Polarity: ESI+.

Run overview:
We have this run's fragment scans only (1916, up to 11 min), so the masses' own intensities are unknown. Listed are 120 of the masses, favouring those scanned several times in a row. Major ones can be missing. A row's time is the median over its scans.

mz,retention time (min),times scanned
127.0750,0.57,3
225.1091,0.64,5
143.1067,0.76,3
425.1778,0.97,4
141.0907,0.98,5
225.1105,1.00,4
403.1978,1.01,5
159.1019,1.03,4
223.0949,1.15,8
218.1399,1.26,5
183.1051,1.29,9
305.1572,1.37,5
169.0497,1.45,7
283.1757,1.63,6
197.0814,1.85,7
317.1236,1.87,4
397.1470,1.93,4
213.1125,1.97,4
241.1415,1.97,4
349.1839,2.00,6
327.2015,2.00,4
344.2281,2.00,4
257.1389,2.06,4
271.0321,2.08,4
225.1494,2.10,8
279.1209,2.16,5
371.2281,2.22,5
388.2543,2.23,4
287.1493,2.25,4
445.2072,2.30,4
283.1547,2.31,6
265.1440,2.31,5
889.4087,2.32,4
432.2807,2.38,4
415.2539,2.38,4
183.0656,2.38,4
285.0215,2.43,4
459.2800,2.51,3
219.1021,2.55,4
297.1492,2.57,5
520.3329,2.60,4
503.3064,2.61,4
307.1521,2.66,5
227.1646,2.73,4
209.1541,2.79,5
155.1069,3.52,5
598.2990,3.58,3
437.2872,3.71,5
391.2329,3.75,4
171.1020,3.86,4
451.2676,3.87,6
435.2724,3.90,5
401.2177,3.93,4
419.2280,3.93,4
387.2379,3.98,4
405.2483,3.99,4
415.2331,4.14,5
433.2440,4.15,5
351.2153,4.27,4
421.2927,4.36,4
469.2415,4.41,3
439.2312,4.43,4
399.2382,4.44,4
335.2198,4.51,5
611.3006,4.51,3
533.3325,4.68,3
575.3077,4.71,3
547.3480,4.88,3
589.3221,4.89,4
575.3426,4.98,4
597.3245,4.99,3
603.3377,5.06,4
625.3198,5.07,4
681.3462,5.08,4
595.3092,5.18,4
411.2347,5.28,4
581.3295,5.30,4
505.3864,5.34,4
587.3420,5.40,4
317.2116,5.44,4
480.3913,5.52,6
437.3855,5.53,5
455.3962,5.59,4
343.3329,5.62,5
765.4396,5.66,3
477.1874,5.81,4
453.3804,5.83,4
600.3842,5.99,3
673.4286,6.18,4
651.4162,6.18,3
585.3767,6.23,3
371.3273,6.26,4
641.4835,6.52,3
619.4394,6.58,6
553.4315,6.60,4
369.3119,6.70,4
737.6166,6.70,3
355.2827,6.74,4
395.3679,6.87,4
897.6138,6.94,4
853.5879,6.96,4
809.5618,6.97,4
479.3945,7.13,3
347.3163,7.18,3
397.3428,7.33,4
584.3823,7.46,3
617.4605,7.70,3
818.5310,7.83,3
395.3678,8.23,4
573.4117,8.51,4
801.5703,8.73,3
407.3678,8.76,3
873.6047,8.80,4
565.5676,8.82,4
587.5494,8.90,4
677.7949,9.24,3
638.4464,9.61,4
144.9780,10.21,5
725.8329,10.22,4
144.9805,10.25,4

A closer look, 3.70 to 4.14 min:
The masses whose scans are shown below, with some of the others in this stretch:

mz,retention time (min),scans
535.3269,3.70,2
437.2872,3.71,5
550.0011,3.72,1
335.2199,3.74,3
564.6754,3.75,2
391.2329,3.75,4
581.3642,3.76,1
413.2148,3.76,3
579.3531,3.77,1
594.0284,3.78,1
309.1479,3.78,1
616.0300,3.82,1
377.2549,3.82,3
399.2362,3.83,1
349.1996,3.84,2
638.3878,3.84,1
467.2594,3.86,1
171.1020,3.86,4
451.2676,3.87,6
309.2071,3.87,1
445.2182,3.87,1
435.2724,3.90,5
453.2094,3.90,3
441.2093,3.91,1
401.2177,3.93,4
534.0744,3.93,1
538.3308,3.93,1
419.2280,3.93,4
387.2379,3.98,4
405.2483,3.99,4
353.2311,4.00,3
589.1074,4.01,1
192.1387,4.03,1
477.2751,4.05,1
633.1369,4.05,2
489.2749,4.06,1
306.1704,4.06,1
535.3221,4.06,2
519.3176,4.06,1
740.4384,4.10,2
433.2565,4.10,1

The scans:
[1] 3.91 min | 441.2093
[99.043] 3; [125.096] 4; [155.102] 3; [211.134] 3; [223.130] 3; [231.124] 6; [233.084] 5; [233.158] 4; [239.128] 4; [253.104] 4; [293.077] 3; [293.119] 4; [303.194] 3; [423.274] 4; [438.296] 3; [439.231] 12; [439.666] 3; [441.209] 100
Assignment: Tentative composition C21H30N4NaO5+. This ion alone may not settle the call.

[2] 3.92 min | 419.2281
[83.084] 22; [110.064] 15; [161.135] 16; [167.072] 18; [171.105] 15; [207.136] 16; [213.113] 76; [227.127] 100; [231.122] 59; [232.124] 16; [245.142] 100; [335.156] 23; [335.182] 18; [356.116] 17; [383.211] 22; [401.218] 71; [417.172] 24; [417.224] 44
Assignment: Tentative composition C21H31N4O5+. This scan alone may not settle the call. Confidence 0.81.
Fragment ions:
83.084 = C6H11+
167.072 = C12H9N+•
207.136 = C11H17N3O+•
213.113 = C12H13N4+
227.127 = C12H19O4+ (loss of C9H12N4O)
231.122 = C11H19O5+ (loss of C10H12N4)
245.142 = C15H19NO2+•
335.182 = C17H25N3O4+•
401.218 = C21H29N4O4+ (loss of H2O)

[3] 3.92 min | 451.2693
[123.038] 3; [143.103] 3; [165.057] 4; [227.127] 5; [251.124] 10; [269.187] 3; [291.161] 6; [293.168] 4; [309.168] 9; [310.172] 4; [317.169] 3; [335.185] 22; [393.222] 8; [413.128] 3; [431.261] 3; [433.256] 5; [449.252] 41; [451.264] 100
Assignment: No annotation.

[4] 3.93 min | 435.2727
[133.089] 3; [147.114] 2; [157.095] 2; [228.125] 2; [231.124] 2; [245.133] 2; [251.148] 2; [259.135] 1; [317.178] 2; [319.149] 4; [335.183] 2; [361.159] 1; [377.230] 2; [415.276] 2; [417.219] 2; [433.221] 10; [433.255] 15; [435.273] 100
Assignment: Tentative composition C25H39O6+. This scan alone may not settle the call.

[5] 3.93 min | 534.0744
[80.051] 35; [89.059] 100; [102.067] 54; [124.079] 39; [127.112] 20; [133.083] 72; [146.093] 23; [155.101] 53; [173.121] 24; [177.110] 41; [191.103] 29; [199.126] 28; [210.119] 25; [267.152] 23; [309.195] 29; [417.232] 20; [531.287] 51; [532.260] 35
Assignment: Fragments with one fitting formula: 127.112 C8H15O+, 89.059 C4H9O2+.

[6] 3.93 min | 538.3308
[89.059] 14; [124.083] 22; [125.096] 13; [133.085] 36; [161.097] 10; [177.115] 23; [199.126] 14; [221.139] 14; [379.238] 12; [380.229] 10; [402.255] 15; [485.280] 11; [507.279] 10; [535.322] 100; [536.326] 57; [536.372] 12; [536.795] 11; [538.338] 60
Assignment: Fragments with one fitting formula: 125.096 C8H13O+, 89.059 C4H9O2+.

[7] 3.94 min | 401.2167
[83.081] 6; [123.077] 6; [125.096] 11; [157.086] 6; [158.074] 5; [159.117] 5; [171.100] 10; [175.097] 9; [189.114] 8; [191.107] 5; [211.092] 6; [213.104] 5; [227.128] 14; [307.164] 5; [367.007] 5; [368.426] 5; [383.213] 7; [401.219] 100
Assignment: Fragments with one fitting formula: 159.117 C12H15+, 125.096 C8H13O+.

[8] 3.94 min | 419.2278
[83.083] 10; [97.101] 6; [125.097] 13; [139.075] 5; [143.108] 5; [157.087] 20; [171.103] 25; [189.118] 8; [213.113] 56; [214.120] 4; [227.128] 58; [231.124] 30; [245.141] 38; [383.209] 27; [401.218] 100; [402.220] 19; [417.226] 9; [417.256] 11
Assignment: Tentative composition C21H31N4O5+. This scan alone may not settle the call. Confidence 0.81.
Fragment ions:
97.101 = C7H13+
139.075 = C8H11O2+
157.087 = C8H13O3+
171.103 = C12H13N+•
213.113 = C12H13N4+
227.128 = C13H15N4+ (loss of C8H16O5)
231.124 = C12H15N4O+ (loss of C9H16O4)
245.141 = C15H19NO2+•
383.209 = C21H27N4O3+ (loss of 2 H2O)
401.218 = C21H29N4O4+ (loss of H2O)

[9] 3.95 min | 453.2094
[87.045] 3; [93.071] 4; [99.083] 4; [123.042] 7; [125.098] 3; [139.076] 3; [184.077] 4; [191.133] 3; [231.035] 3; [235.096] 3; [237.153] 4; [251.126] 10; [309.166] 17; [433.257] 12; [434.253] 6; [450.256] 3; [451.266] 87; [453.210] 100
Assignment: Tentative composition C21H34NaO9+. This ion alone may not settle the call.

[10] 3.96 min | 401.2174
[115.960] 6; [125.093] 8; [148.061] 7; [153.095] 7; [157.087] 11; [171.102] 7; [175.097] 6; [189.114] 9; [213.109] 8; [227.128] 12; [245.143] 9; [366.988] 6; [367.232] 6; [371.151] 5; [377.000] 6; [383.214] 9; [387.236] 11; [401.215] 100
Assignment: Tentative composition C20H33O8+.

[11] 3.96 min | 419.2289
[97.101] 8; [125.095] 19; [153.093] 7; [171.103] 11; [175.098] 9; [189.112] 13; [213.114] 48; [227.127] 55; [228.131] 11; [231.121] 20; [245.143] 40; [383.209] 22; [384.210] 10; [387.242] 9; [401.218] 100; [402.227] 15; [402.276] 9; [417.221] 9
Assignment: Tentative composition C21H31N4O5+. This scan alone may not settle the call. Confidence 0.81.
Fragment ions:
97.101 = C7H13+
125.095 = C8H13O+
171.103 = C12H13N+•
175.098 = C9H11N4+
189.112 = C9H17O4+
213.114 = C12H13N4+
227.127 = C12H19O4+ (loss of C9H12N4O)
231.121 = C11H19O5+ (loss of C10H12N4)
401.218 = C21H29N4O4+ (loss of H2O)
402.227 = C21H30N4O4+•

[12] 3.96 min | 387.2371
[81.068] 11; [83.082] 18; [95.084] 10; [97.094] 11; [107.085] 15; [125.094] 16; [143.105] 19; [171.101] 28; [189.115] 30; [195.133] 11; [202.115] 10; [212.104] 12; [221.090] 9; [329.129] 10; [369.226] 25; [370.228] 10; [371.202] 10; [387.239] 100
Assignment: Tentative composition C20H35O7+. This scan alone may not settle the call.

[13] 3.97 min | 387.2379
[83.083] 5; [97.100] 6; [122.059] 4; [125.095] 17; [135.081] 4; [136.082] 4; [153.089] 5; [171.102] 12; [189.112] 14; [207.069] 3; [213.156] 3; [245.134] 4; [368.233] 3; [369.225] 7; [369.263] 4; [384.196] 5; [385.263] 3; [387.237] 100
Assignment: Tentative composition C20H35O7+.

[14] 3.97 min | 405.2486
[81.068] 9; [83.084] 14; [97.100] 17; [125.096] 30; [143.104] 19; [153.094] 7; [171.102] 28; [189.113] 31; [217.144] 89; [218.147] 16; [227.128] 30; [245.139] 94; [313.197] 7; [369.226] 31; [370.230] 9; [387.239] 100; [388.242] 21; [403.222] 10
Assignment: Tentative composition C20H37O8+. This scan alone may not settle the call.

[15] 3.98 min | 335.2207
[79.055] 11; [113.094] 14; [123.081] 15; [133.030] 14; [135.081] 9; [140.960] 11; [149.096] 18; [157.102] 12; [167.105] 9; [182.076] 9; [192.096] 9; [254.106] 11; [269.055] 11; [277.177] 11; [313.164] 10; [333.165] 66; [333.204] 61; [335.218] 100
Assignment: Fragments with one fitting formula: 157.102 C12H13+, 149.096 C10H13O+, 135.081 C9H11O+, 123.081 C8H11O+, 79.055 C6H7+.

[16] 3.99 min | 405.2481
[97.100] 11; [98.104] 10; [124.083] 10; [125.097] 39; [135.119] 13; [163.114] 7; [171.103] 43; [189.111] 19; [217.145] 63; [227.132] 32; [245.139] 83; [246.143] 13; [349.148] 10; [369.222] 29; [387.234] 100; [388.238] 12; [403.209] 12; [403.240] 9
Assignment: Tentative composition C20H37O8+. This scan alone may not settle the call.

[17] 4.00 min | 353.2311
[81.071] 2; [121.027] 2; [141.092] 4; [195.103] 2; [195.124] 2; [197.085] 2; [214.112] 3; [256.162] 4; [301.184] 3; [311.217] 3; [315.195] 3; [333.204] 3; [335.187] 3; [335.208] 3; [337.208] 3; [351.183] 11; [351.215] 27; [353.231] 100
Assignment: Tentative composition C20H33O5+. This scan alone may not settle the call.

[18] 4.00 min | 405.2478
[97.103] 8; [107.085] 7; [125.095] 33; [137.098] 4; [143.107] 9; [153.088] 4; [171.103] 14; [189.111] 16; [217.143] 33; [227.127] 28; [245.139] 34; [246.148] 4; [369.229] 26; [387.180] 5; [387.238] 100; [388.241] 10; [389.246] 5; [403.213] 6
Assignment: Tentative composition C20H37O8+.
Fragment ions:
107.085 = C8H11+
125.095 = C8H13O+
143.107 = C8H15O2+
189.111 = C9H17O4+
217.143 = C11H21O4+ (loss of C9H16O4)
227.127 = C12H19O4+ (loss of C8H18O4)
245.139 = C12H21O5+ (loss of C8H16O3)
387.238 = C20H35O7+ (loss of H2O)

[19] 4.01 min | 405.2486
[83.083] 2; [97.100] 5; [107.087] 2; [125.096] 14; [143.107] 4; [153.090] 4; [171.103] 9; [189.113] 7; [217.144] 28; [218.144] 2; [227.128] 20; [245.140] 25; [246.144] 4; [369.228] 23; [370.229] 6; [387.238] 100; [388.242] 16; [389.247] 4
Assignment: Tentative composition C20H37O8+.
Fragment ions:
97.100 = C7H13+
125.096 = C8H13O+
143.107 = C8H15O2+
189.113 = C9H17O4+
217.144 = C11H21O4+ (loss of C9H16O4)
227.128 = C12H19O4+ (loss of C8H18O4)
369.228 = C20H33O6+ (loss of 2 H2O)
387.238 = C20H35O7+ (loss of H2O)

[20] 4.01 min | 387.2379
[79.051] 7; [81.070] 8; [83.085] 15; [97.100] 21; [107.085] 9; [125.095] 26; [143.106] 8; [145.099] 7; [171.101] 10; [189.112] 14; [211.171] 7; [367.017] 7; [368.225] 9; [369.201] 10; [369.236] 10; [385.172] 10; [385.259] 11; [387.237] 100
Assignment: Tentative composition C20H35O7+. This scan alone may not settle the call.

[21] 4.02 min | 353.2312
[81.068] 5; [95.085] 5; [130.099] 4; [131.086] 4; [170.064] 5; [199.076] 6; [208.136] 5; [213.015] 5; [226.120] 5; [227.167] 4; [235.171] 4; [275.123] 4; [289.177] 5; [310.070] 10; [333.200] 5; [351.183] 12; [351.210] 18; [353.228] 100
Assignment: Fragments with one fitting formula: 131.086 C10H11+, 95.085 C7H11+.

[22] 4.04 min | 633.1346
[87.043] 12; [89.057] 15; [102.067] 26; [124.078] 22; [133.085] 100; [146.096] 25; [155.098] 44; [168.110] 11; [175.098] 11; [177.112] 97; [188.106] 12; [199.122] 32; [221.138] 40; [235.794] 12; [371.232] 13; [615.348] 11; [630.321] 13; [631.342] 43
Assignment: Fragments with one fitting formula: 146.096 C10H12N+.

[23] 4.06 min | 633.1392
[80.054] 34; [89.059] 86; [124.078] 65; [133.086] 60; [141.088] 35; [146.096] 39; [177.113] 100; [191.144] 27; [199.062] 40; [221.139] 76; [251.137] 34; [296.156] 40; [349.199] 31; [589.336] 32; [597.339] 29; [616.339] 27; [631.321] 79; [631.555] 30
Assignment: Fragments with one fitting formula: 146.096 C10H12N+, 133.086 C6H13O3+, 89.059 C4H9O2+.

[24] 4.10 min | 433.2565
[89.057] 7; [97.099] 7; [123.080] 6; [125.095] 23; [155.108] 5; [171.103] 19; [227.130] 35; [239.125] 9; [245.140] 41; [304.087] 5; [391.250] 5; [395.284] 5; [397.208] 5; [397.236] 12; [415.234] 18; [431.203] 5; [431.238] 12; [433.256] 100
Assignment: Mass differences fit 2 H2O to 397.236. Fragments with one fitting formula: 123.080 C8H11O+.

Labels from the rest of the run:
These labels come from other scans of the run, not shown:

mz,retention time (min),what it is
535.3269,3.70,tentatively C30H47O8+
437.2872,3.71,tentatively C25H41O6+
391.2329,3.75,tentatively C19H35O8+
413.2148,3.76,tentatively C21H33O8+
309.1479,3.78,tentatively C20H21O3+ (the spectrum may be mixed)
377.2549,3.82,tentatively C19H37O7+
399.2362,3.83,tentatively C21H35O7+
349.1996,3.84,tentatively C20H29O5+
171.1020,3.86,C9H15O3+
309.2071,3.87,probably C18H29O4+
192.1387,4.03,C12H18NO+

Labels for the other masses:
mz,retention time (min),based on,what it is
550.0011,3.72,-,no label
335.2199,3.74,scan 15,no label
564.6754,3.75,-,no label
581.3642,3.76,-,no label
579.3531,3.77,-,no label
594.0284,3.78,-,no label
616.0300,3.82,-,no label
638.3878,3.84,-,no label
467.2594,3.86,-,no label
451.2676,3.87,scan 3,no label
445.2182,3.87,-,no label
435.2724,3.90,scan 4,tentatively C25H39O6+
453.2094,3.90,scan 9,tentatively C21H34NaO9+
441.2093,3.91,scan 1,tentatively C21H30N4NaO5+
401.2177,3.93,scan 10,tentatively C20H33O8+
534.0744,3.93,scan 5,no label
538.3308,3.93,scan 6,no label
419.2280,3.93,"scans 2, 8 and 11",tentatively C21H31N4O5+
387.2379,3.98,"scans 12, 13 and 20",tentatively C20H35O7+
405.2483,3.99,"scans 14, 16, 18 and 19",tentatively C20H37O8+
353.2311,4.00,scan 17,tentatively C20H33O5+
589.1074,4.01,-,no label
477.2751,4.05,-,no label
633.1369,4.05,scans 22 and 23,no label
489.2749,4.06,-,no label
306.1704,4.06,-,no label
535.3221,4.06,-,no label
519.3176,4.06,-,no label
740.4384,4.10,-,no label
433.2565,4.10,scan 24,no label